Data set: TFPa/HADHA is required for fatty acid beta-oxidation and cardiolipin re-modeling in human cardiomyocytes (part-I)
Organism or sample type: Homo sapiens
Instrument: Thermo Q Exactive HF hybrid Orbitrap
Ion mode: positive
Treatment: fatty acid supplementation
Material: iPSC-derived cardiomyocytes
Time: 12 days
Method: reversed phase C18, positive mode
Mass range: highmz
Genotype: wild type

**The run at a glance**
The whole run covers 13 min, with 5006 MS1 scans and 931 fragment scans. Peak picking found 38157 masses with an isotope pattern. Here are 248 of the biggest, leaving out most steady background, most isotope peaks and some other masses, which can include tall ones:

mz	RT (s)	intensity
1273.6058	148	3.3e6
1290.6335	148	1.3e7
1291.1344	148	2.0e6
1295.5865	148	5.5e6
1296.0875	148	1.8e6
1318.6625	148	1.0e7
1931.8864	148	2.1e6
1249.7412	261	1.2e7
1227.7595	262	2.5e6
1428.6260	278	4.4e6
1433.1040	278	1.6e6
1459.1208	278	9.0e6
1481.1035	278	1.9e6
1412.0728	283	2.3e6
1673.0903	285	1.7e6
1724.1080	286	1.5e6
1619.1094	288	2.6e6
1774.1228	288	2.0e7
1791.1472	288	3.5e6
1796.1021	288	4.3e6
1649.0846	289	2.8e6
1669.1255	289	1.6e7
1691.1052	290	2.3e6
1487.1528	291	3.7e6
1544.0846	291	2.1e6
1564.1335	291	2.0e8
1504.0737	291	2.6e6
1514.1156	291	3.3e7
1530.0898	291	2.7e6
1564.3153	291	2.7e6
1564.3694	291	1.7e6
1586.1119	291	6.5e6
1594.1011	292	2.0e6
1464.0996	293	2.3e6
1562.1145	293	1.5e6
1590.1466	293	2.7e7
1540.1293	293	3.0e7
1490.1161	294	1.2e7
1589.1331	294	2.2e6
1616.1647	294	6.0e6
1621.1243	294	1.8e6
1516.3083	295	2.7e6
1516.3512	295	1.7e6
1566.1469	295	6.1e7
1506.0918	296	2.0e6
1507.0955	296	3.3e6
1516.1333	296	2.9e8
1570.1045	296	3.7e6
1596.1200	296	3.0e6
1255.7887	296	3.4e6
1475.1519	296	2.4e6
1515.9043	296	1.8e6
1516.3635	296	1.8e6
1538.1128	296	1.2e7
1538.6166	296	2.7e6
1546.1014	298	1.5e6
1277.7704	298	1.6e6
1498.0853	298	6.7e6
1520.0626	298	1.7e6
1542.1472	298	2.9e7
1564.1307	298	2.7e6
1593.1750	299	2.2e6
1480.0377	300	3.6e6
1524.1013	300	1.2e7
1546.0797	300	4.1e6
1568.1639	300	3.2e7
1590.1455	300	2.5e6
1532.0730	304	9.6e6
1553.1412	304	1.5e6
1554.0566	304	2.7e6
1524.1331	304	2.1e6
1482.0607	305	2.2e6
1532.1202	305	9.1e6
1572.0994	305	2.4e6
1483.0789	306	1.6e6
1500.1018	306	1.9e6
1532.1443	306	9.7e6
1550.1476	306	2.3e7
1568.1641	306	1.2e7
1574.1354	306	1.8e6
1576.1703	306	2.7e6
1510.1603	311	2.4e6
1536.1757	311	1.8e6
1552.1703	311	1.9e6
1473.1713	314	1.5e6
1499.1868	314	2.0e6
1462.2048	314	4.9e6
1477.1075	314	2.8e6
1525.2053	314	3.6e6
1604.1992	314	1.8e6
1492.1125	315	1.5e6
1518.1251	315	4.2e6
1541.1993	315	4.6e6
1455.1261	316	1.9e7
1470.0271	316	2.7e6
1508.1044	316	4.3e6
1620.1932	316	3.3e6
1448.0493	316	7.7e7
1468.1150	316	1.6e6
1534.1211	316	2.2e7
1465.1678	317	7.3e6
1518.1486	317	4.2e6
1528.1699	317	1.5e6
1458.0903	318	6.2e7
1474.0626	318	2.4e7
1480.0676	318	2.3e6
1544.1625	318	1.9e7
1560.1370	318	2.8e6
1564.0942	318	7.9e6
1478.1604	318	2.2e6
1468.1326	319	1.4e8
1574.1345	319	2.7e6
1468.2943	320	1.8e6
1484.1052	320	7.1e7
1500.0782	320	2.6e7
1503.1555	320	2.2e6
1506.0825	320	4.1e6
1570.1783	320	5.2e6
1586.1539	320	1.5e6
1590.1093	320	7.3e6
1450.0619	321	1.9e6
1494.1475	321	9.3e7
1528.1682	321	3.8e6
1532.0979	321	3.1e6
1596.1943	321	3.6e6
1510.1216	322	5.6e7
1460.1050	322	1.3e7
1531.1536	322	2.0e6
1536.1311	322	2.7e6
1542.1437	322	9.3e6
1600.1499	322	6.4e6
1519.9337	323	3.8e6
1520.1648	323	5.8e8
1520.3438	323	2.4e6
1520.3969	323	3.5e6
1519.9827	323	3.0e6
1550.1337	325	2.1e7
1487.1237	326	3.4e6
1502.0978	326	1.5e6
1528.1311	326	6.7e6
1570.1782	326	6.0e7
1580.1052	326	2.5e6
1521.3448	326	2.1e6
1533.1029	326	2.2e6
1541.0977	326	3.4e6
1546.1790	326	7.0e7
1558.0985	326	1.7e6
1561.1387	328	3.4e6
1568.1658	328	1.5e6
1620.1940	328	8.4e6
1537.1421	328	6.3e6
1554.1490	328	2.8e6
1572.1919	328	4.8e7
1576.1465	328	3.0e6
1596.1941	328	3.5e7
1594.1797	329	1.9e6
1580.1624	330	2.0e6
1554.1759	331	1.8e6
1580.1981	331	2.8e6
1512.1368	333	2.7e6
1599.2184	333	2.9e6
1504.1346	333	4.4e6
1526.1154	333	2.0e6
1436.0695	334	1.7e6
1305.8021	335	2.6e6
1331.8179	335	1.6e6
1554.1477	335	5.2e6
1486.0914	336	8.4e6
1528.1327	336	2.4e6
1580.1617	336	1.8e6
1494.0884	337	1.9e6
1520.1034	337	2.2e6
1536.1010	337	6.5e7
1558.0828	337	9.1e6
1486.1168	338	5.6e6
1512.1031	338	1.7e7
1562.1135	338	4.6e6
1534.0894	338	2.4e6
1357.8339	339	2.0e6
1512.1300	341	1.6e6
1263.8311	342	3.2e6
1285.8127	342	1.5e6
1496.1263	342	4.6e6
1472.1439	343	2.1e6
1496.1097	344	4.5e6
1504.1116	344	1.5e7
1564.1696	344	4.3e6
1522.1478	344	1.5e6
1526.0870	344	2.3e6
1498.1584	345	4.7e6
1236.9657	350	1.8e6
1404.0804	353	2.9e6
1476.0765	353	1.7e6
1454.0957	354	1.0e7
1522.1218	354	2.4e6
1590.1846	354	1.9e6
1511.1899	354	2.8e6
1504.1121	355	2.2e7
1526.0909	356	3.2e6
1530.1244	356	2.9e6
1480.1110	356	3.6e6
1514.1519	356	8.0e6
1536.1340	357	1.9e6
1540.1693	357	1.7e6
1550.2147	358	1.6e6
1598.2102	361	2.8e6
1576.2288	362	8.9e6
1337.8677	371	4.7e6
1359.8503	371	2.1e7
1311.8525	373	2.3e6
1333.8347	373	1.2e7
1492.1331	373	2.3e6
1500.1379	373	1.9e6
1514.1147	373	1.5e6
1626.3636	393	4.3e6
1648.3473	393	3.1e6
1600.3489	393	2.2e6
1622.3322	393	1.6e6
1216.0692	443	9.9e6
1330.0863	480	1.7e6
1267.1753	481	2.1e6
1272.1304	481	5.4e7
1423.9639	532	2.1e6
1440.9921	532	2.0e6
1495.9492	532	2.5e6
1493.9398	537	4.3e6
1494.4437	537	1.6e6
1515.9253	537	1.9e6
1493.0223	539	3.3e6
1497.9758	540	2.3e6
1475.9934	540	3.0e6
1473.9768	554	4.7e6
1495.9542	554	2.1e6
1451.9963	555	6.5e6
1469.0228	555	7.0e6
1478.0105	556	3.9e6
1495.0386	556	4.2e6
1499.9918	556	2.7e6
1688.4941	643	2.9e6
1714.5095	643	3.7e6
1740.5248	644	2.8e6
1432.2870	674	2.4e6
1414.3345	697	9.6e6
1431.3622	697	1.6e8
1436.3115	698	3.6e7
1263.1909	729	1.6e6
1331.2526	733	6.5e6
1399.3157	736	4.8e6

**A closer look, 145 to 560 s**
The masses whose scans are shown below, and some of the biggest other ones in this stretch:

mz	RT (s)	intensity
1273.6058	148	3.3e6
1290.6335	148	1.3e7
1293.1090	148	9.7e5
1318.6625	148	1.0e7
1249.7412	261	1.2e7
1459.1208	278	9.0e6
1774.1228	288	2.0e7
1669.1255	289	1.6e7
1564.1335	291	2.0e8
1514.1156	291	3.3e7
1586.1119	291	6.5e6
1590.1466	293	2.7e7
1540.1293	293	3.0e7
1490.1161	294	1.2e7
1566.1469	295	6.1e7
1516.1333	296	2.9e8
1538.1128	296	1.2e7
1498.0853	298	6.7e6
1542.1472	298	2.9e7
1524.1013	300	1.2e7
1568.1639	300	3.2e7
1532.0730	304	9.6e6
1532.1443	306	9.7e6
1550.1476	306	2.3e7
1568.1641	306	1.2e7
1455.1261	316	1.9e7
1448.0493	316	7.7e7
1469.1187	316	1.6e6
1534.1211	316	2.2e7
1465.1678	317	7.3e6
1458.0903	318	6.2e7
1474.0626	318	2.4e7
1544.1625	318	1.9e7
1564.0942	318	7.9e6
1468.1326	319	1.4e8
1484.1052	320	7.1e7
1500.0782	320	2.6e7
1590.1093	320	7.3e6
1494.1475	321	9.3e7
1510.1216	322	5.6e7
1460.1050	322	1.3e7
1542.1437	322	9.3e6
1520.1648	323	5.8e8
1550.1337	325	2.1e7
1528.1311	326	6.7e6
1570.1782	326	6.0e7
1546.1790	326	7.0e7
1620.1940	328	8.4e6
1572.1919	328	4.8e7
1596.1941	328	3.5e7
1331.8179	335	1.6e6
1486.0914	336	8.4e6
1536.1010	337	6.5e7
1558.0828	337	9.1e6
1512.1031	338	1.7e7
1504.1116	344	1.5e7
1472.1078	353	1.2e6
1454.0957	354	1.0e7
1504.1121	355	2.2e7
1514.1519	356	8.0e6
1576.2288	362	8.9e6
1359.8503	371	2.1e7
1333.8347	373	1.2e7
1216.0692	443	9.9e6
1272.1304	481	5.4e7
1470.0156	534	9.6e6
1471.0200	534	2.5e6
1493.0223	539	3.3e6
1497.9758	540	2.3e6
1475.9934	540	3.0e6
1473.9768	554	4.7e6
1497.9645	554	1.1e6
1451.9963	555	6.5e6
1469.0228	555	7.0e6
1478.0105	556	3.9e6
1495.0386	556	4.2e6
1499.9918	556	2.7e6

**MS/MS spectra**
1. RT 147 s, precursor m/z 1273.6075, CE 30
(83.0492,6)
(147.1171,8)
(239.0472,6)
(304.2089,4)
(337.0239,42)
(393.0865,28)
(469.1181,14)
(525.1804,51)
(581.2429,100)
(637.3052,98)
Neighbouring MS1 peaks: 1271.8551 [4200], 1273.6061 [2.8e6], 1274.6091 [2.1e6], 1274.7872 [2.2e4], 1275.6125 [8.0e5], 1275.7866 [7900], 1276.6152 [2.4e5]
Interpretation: The ion at 637.3052 would be the monomer if this is a proton-bound dimer. Fragments with one fitting formula: 147.1171 C11H15+, 83.0492 C5H7O+.

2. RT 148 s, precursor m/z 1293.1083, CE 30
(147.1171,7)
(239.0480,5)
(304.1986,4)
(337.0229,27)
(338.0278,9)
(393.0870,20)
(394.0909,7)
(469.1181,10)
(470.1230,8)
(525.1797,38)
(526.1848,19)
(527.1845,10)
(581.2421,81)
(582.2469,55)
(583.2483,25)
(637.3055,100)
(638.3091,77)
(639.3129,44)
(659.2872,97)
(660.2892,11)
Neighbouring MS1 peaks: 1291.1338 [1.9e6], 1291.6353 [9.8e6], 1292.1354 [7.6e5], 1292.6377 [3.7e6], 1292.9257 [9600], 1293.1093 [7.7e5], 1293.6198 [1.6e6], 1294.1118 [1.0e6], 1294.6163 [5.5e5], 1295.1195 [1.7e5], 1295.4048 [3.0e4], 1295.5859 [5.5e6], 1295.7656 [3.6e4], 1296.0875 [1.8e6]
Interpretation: Reads as multiply charged ion. This ion alone may not settle the call. Estimated probability 0.90. The spectrum may be mixed.

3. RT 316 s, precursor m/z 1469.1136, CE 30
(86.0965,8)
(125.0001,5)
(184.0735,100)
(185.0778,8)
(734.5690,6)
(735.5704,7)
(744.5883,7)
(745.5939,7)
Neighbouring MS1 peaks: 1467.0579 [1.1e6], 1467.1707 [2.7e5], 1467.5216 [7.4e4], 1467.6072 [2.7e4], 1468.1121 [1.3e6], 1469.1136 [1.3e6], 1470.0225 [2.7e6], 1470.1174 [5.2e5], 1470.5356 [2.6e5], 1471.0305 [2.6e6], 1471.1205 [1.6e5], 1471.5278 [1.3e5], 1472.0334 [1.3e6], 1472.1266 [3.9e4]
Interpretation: Assigned product ions: 184.0735 C5H15NO4P+, 125.0001 C2H6O4P+. Best ion formula, uncertain: C80H160NO17P2+. Estimated probability 0.50.

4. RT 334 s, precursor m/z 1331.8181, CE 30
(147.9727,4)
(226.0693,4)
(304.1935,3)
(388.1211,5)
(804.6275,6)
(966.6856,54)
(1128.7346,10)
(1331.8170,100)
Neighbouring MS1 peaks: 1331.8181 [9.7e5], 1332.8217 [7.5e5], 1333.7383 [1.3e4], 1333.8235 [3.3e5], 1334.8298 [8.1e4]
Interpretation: Tentatively iGb4Cer d18:0/22:2, CCCCCC=CCC=CCCCCCCCCCCCC(=O)NC(COC1OC(CO)C(OC2OC(CO)C(O)C(OC3OC(CO)C(O)C(OC4OC(CO)C(O)C(O)C4NC(C)=O)C3O)C2O)C(O)C1O)C(O)CCCCCCCCCCCCCCC or a related isomer (C66H120N2O23, [M+Na]+). Estimated probability 0.50.

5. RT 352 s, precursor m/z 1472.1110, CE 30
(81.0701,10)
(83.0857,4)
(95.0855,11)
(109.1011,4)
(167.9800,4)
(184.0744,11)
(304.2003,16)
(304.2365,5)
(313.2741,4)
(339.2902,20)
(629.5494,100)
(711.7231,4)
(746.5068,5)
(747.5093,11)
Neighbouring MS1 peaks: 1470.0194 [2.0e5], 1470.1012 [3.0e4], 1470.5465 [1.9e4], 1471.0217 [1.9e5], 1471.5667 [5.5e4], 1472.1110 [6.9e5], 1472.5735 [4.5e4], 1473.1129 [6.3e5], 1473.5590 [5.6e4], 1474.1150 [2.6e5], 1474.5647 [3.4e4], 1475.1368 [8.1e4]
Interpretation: Fragments with one fitting formula: 95.0855 C7H11+, 81.0701 C6H9+.

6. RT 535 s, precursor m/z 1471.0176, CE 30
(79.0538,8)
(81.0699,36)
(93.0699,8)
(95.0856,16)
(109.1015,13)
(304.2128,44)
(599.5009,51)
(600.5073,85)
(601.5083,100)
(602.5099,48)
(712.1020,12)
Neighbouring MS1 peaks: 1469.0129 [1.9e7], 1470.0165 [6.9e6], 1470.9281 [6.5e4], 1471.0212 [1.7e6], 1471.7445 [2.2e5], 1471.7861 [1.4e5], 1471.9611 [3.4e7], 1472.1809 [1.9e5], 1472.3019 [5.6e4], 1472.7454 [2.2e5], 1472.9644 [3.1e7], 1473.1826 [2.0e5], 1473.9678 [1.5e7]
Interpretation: Fragments with one fitting formula: 109.1015 C8H13+, 95.0856 C7H11+, 93.0699 C7H9+, 81.0699 C6H9+, 79.0538 C6H7+.

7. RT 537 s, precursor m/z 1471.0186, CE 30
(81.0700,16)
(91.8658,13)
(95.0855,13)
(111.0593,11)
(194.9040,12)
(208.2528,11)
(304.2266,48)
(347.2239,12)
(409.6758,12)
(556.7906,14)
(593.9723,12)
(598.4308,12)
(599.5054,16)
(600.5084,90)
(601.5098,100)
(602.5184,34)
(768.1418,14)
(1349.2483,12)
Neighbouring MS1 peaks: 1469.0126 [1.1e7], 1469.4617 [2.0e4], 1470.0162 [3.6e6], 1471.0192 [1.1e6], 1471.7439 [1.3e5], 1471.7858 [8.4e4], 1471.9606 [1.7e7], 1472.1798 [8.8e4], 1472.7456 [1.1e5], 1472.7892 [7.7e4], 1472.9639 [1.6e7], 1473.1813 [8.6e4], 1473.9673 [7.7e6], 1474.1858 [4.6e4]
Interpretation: Fragments with one fitting formula: 95.0855 C7H11+, 81.0700 C6H9+.

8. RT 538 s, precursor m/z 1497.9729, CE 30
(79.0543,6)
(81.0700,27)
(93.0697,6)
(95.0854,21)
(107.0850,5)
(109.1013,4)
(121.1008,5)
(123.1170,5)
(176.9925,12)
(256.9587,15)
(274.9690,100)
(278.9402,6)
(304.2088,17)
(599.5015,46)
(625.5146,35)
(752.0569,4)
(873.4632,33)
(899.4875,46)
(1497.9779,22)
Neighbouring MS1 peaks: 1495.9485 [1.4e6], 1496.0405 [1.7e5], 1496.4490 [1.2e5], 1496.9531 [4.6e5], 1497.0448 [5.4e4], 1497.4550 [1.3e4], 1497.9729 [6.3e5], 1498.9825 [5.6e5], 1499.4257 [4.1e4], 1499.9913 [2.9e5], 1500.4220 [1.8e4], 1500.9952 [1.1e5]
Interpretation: Likely formula C83H144O17P2 ([M+Na]+, ion C83H144NaO17P2+). Estimated probability 0.73.

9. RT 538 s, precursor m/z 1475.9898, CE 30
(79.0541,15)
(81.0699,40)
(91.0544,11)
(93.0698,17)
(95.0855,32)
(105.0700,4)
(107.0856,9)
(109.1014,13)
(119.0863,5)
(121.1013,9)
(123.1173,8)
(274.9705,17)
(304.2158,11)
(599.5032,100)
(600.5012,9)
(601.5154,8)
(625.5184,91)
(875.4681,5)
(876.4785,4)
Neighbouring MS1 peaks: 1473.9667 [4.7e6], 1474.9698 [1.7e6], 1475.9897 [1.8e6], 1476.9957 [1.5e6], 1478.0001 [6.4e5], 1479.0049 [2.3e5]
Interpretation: Elutes with scan 8, and together they fit one molecule, C83H144O17P2, as [M+Na]+ there and [M+H]+ here. So this ion is probably C83H145O17P2+.

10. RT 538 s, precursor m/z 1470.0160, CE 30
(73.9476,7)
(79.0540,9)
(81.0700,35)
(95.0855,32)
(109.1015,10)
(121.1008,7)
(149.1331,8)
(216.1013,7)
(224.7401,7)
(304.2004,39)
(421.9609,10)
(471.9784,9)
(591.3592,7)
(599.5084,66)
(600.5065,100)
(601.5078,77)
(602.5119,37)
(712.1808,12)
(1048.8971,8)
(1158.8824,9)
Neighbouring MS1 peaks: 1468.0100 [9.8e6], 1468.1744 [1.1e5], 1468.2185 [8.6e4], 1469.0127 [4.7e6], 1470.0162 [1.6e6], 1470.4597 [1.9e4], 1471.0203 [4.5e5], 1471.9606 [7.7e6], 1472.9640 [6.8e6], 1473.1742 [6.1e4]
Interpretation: Fragments with one fitting formula: 149.1331 C11H17+, 109.1015 C8H13+, 95.0855 C7H11+, 81.0700 C6H9+, 79.0540 C6H7+.

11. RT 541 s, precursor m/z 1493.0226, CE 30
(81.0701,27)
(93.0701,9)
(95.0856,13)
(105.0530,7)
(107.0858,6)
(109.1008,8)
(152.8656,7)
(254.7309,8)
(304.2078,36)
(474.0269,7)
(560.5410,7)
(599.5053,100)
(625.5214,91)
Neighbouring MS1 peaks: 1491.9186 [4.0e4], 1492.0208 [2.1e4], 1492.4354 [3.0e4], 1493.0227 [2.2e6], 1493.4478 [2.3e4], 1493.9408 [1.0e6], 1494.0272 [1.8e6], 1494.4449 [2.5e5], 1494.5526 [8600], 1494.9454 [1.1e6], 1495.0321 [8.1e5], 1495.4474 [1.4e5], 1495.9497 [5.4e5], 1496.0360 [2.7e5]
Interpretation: Appears at about the same time as scan 8, and the two masses fit one molecule, C83H144O17P2, as [M+Na]+ there and [M+NH4]+ here. The ion is then C83H148NO17P2+.

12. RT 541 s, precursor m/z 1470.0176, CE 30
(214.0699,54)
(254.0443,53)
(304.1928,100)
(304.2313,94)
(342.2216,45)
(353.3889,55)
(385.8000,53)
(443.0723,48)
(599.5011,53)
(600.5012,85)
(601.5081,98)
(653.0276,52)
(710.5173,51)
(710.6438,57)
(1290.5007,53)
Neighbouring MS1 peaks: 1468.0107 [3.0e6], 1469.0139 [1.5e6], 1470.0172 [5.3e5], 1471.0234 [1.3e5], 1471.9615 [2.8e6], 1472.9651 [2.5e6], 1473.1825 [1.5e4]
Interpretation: Ion formula C81H148NO17P2+; adduct and structure open. What was isolated is the M+1 isotope of that ion.

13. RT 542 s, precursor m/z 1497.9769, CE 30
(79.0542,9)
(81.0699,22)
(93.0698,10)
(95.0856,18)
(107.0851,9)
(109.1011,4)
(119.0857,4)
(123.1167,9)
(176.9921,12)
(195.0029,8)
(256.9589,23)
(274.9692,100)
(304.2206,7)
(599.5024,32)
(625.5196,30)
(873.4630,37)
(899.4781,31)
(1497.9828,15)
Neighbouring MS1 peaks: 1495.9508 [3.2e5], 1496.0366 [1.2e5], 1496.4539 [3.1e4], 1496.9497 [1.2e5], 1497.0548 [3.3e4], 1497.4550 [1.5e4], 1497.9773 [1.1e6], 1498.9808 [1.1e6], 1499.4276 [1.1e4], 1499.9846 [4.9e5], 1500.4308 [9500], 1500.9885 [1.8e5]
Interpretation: Peaks explained: 274.9692 C3H10NaO9P2+, 256.9589 C3H8NaO8P2+. Likely formula C83H144O17P2 ([M+Na]+, ion C83H144NaO17P2+). Estimated probability 0.74. Likely class: Glycerophospholipids.

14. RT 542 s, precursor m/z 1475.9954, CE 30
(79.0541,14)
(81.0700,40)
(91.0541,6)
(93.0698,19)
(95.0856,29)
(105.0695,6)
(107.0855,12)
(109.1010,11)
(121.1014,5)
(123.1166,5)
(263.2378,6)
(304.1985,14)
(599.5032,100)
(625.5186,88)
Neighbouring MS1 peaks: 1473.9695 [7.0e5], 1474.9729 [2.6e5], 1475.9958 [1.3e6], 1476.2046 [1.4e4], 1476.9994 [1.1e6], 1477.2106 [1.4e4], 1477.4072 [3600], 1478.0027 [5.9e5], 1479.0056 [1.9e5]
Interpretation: Elutes with scan 8, and together they fit one molecule, C83H144O17P2, as [M+Na]+ there and [M+H]+ here. That would make the ion C83H145O17P2+.

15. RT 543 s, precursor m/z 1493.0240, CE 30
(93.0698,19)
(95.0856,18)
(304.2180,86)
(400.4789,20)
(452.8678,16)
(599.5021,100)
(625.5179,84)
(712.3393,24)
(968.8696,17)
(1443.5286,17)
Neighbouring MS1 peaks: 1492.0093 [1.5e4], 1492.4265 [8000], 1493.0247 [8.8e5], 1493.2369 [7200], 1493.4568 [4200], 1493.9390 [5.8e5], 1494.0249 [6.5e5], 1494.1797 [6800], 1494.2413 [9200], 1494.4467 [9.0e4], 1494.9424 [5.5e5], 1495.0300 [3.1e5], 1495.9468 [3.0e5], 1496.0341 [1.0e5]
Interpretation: Appears at about the same time as scan 8, and together they fit one molecule, C83H144O17P2, as [M+Na]+ there and [M+NH4]+ here. The ion is then C83H148NO17P2+.

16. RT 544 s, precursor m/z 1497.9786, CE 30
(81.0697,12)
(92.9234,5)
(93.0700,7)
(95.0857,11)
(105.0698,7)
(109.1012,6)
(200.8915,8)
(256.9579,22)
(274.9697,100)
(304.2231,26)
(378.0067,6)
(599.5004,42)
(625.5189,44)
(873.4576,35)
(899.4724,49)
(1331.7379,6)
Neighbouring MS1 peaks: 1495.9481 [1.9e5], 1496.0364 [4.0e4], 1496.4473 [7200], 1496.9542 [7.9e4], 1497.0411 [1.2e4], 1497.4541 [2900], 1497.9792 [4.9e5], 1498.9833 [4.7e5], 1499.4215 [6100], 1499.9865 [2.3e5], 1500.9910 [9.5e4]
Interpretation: Likely formula C83H144O17P2 ([M+Na]+, ion C83H144NaO17P2+). Estimated probability 0.72.

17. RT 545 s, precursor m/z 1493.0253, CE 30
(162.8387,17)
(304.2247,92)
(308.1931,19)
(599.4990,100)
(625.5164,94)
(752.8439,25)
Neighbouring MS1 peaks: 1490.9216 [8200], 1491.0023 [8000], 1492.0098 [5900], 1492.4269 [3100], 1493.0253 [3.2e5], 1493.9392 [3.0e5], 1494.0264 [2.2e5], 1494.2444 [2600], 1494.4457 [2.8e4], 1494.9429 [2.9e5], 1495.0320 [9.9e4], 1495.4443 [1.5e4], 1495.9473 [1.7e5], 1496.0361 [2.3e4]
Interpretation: Appears at about the same time as scan 8, and together they fit one molecule, C83H144O17P2, as [M+Na]+ there and [M+NH4]+ here. So this ion is probably C83H148NO17P2+.

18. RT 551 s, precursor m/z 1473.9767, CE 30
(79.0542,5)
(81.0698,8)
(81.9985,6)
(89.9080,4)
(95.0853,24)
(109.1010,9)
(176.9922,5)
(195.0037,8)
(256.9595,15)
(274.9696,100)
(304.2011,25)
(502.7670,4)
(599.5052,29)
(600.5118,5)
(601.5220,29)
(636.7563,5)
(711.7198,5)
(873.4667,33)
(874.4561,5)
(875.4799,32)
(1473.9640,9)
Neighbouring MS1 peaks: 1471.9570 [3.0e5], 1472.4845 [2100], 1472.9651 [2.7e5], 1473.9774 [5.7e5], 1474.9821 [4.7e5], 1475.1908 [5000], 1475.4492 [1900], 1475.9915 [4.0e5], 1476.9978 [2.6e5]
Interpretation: Likely the lipid CL 72:7 (C81H144O17P2, [M+Na]+). Estimated probability 0.72.

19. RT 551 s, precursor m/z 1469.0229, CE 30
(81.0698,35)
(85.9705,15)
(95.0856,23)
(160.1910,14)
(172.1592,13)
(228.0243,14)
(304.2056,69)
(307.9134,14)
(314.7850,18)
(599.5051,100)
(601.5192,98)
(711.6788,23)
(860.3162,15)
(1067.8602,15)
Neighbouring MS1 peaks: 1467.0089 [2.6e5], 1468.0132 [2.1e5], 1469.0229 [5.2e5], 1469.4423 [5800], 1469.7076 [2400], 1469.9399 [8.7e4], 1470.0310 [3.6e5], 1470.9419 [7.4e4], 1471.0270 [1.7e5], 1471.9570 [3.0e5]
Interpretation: Elutes with scan 18, and together they fit one molecule, C81H144O17P2, as [M+Na]+ there and [M+NH4]+ here. The ion is then C81H148NO17P2+.

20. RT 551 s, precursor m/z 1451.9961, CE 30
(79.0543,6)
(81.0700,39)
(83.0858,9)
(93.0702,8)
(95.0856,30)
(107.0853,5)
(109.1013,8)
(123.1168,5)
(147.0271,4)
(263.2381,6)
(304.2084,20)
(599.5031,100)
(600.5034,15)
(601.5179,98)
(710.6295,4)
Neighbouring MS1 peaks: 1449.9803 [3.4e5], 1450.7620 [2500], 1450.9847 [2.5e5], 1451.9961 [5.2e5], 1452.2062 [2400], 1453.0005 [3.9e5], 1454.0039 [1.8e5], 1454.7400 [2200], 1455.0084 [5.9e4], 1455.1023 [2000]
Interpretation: Comes out with scan 18, and the two masses fit one molecule, C81H144O17P2, as [M+Na]+ there and [M+H]+ here. So this ion is probably C81H145O17P2+.

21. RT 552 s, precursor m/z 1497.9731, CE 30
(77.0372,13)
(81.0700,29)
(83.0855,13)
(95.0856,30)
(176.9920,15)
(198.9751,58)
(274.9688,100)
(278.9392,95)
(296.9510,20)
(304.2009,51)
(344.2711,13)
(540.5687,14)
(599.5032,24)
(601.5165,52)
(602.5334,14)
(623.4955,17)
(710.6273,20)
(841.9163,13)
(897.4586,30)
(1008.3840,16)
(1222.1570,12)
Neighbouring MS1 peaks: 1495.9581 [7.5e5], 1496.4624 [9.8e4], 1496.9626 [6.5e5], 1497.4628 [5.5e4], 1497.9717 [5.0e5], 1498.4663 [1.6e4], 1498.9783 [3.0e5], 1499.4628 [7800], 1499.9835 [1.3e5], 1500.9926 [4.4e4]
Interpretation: Tentatively the lipid CL 74:9 (C83H144O17P2, [M+Na]+). This ion alone may not settle the call. Estimated probability 0.66.

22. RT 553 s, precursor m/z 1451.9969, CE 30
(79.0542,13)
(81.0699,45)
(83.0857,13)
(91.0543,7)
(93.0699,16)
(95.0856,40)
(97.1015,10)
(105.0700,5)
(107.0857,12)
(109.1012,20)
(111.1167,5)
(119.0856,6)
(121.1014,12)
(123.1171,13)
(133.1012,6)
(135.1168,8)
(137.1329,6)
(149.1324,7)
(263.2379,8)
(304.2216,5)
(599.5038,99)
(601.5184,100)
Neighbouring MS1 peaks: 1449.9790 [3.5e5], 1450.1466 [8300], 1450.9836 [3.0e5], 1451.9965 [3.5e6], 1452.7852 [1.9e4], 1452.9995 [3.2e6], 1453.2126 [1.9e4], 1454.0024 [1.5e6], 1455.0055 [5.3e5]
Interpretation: Elutes with scan 18, and together they fit one molecule, C81H144O17P2, as [M+Na]+ there and [M+H]+ here. So this ion is probably C81H145O17P2+.

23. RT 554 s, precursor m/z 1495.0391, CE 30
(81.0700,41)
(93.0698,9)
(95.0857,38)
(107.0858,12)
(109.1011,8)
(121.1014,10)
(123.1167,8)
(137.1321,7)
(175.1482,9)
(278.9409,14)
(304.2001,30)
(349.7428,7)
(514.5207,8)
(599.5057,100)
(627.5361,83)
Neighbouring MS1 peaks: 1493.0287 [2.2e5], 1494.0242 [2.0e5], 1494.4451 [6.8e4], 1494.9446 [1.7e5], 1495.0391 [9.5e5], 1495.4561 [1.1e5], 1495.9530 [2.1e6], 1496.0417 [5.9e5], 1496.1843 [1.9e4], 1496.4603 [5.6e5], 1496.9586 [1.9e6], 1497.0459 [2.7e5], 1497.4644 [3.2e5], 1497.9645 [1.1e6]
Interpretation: Assigned ions: 95.0857 C7H11+, 81.0700 C6H9+. Best ion formula, uncertain: C83H150NO17P2+. Much of the strong signal is not assigned to this ion.

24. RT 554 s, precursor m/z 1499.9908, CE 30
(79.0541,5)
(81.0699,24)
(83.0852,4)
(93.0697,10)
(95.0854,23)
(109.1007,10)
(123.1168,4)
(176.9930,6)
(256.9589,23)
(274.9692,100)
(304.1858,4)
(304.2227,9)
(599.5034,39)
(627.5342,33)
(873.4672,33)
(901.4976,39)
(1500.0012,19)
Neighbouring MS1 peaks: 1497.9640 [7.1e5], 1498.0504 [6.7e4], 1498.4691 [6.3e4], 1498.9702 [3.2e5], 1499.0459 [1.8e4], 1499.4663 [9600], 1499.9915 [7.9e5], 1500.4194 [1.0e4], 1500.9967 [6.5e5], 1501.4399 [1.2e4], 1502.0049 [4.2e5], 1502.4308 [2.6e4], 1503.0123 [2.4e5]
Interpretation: Elutes with scan 23, and together they fit one molecule, C83H146O17P2, as [M+NH4]+ there and [M+Na]+ here. So this ion is probably C83H146NaO17P2+.

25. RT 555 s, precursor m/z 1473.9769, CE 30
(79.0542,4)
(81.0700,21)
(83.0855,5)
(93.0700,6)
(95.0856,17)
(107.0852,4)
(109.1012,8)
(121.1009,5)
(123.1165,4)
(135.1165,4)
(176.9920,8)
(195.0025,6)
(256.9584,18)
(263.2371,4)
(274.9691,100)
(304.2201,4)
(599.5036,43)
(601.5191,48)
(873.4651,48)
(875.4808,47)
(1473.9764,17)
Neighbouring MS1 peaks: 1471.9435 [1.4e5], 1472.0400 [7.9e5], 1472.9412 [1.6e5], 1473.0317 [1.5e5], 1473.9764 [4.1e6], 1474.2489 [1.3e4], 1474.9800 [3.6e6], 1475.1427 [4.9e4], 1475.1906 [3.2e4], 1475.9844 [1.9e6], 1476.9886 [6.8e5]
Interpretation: Likely the lipid CL 72:7 (C81H144O17P2, [M+Na]+). Much of the strong signal is not assigned to this ion.

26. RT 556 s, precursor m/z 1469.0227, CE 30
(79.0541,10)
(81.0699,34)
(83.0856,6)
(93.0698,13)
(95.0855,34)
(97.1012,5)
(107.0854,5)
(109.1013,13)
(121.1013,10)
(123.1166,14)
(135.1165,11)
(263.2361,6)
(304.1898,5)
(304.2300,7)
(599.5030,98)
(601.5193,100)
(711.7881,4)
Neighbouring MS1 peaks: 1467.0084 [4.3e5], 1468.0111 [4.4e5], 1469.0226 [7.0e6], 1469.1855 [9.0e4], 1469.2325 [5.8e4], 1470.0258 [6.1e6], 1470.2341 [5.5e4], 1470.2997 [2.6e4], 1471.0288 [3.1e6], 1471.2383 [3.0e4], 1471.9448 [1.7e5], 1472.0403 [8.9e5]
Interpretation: Comes out with scan 18, and the two masses fit one molecule, C81H144O17P2, as [M+Na]+ there and [M+NH4]+ here. That would make the ion C81H148NO17P2+.

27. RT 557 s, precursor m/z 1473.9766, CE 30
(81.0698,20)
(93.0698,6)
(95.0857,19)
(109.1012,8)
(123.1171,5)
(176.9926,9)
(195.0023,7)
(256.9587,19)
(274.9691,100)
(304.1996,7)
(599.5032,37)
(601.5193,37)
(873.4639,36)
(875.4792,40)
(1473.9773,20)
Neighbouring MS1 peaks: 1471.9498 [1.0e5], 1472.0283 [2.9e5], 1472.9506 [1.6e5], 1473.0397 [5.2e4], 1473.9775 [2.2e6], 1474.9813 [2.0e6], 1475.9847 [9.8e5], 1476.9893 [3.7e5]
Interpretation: Fragments: 274.9691 C3H10NaO9P2+, 256.9587 C3H8NaO8P2+, 95.0857 C7H11+, 81.0698 C6H9+. Likely the lipid CL 72:7 (C81H144O17P2, [M+Na]+). Estimated probability 0.74.

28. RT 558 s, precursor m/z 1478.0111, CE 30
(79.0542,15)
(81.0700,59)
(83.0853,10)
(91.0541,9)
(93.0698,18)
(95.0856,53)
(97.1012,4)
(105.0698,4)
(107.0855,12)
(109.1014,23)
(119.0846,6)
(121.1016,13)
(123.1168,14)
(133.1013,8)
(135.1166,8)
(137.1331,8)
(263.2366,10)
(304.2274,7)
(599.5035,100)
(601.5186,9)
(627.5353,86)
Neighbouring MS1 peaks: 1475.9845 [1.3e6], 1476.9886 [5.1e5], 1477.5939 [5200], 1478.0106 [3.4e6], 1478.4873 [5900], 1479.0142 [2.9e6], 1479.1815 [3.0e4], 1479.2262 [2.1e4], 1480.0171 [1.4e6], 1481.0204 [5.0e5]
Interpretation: Appears at about the same time as scan 23, and together they fit one molecule, C83H146O17P2, as [M+NH4]+ there and [M+H]+ here. The ion is then C83H147O17P2+.

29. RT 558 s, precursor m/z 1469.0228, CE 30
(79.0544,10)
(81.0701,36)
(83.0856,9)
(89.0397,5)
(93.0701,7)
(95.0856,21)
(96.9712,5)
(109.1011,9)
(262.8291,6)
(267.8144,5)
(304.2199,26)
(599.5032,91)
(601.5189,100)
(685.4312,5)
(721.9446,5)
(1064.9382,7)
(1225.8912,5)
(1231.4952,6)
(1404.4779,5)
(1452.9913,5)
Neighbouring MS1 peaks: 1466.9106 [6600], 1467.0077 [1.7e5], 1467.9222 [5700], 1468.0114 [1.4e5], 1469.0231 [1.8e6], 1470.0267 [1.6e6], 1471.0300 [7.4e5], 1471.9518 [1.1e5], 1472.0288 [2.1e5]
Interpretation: Comes out with scan 18, and together they fit one molecule, C81H144O17P2, as [M+Na]+ there and [M+NH4]+ here. The ion is then C81H148NO17P2+.

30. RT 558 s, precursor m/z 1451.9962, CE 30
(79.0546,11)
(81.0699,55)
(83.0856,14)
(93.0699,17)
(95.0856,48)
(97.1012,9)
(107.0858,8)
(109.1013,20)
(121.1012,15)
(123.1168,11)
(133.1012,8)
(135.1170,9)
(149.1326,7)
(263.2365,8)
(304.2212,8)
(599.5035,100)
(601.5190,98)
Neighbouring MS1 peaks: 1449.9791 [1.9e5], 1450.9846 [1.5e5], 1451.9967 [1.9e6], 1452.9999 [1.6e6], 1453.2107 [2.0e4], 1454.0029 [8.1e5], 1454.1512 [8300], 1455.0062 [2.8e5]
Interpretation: Elutes with scan 18, and together they fit one molecule, C81H144O17P2, as [M+Na]+ there and [M+H]+ here. That would make the ion C81H145O17P2+.

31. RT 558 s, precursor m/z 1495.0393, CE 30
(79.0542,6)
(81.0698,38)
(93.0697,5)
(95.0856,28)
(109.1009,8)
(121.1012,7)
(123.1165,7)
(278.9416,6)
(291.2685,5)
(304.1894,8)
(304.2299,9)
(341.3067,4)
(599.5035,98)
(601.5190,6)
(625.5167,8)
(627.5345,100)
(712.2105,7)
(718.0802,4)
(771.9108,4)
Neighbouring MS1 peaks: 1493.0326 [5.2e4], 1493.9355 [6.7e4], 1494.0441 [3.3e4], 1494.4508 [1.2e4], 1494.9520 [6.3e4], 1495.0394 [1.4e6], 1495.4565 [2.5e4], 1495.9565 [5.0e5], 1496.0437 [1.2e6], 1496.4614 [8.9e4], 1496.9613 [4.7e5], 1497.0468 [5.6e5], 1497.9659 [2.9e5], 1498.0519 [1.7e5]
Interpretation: Assigned product ions: 304.1894 C18H26NO3+, 123.1165 C9H15+, 121.1012 C9H13+, 109.1009 C8H13+, 95.0856 C7H11+, 81.0698 C6H9+. Best ion formula, uncertain: C83H150NO17P2+. Much of the strong signal is not assigned to this ion.

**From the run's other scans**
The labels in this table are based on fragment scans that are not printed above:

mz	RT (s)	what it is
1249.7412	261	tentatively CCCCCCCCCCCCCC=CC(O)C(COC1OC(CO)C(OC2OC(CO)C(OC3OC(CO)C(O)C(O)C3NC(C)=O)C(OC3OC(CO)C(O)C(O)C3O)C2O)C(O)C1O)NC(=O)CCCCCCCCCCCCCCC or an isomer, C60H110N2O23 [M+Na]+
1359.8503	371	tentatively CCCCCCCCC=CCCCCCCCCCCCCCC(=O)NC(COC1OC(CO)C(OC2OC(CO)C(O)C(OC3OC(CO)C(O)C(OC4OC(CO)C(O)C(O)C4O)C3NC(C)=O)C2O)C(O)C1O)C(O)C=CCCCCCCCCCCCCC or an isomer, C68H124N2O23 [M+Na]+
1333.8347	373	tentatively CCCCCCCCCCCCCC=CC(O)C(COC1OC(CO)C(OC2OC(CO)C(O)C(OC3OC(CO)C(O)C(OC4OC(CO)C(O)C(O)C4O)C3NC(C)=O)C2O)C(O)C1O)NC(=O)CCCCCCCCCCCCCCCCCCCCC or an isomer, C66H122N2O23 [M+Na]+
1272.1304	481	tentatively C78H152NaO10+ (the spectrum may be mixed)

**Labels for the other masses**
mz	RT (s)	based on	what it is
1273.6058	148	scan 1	no label
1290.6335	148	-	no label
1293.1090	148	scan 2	probably a multiply charged ion
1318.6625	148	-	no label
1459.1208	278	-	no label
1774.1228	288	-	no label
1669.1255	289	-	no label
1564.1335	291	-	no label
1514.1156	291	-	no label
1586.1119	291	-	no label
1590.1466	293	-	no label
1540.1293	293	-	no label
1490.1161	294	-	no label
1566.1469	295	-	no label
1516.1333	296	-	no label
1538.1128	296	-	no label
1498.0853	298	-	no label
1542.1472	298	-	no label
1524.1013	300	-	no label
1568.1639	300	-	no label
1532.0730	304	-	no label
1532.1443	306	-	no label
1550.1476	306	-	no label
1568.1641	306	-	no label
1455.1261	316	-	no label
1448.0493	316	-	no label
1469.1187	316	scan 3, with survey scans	probably an isotope peak of 1468.1150, and not the ion that its scan alone suggests
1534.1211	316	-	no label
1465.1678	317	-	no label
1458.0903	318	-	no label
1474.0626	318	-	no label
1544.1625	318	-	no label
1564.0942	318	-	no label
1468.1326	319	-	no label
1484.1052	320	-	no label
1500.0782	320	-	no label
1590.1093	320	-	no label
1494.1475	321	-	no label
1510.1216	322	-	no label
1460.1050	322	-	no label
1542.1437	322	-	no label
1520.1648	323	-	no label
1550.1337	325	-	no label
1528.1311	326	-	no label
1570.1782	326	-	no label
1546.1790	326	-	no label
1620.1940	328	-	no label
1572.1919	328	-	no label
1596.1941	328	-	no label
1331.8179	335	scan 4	tentatively iGb4Cer d18:0/22:2 or an isomer, C66H120N2O23 [M+Na]+
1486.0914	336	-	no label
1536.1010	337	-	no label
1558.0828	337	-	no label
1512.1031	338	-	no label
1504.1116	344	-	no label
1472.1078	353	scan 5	no label
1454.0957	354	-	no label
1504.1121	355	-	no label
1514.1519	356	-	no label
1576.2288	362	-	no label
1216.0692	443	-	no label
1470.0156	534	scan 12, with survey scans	probably an isotope peak of 1467.0070
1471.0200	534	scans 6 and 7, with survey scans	probably an isotope peak of 1467.0070
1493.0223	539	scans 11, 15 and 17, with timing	probably [M+NH4]+ of the molecule that gives 1497.9758 (C83H144O17P2)
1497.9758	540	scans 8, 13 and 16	probably C83H144O17P2 [M+Na]+
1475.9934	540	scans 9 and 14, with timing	probably [M+H]+ of the molecule that gives 1497.9758 (C83H144O17P2)
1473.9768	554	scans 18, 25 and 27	likely CL 72:7, C81H144O17P2 [M+Na]+
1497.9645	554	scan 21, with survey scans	probably an isotope peak of 1495.9542, and not the ion that its scan alone suggests
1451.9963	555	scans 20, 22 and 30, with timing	probably [M+H]+ of the molecule that gives 1473.9768 (likely CL 72:7)
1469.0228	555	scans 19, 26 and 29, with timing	probably [M+NH4]+ of the molecule that gives 1473.9768 (likely CL 72:7)
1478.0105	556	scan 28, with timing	probably [M+H]+ of the molecule that gives 1495.0386 (tentatively C83H146O17P2)
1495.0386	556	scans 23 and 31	tentatively C83H150NO17P2+ (the spectrum may be mixed), which with 1478.0105 and 1499.9918 fits [M+NH4]+ of C83H146O17P2
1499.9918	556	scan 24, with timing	probably [M+Na]+ of the molecule that gives 1495.0386 (tentatively C83H146O17P2)

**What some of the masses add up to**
- At 540 s, 3 masses probably come from one molecule, C83H144O17P2: 1497.9758 [M+Na]+, 1475.9934 [M+H]+ and 1493.0223 [M+NH4]+.
- At 554 s, 3 masses probably come from one molecule, likely CL 72:7 (C81H144O17P2): 1473.9768 [M+Na]+, 1451.9963 [M+H]+ and 1469.0228 [M+NH4]+.
- At 556 s, 3 masses probably come from one molecule, C83H146O17P2: 1495.0386 [M+NH4]+, 1478.0105 [M+H]+ and 1499.9918 [M+Na]+.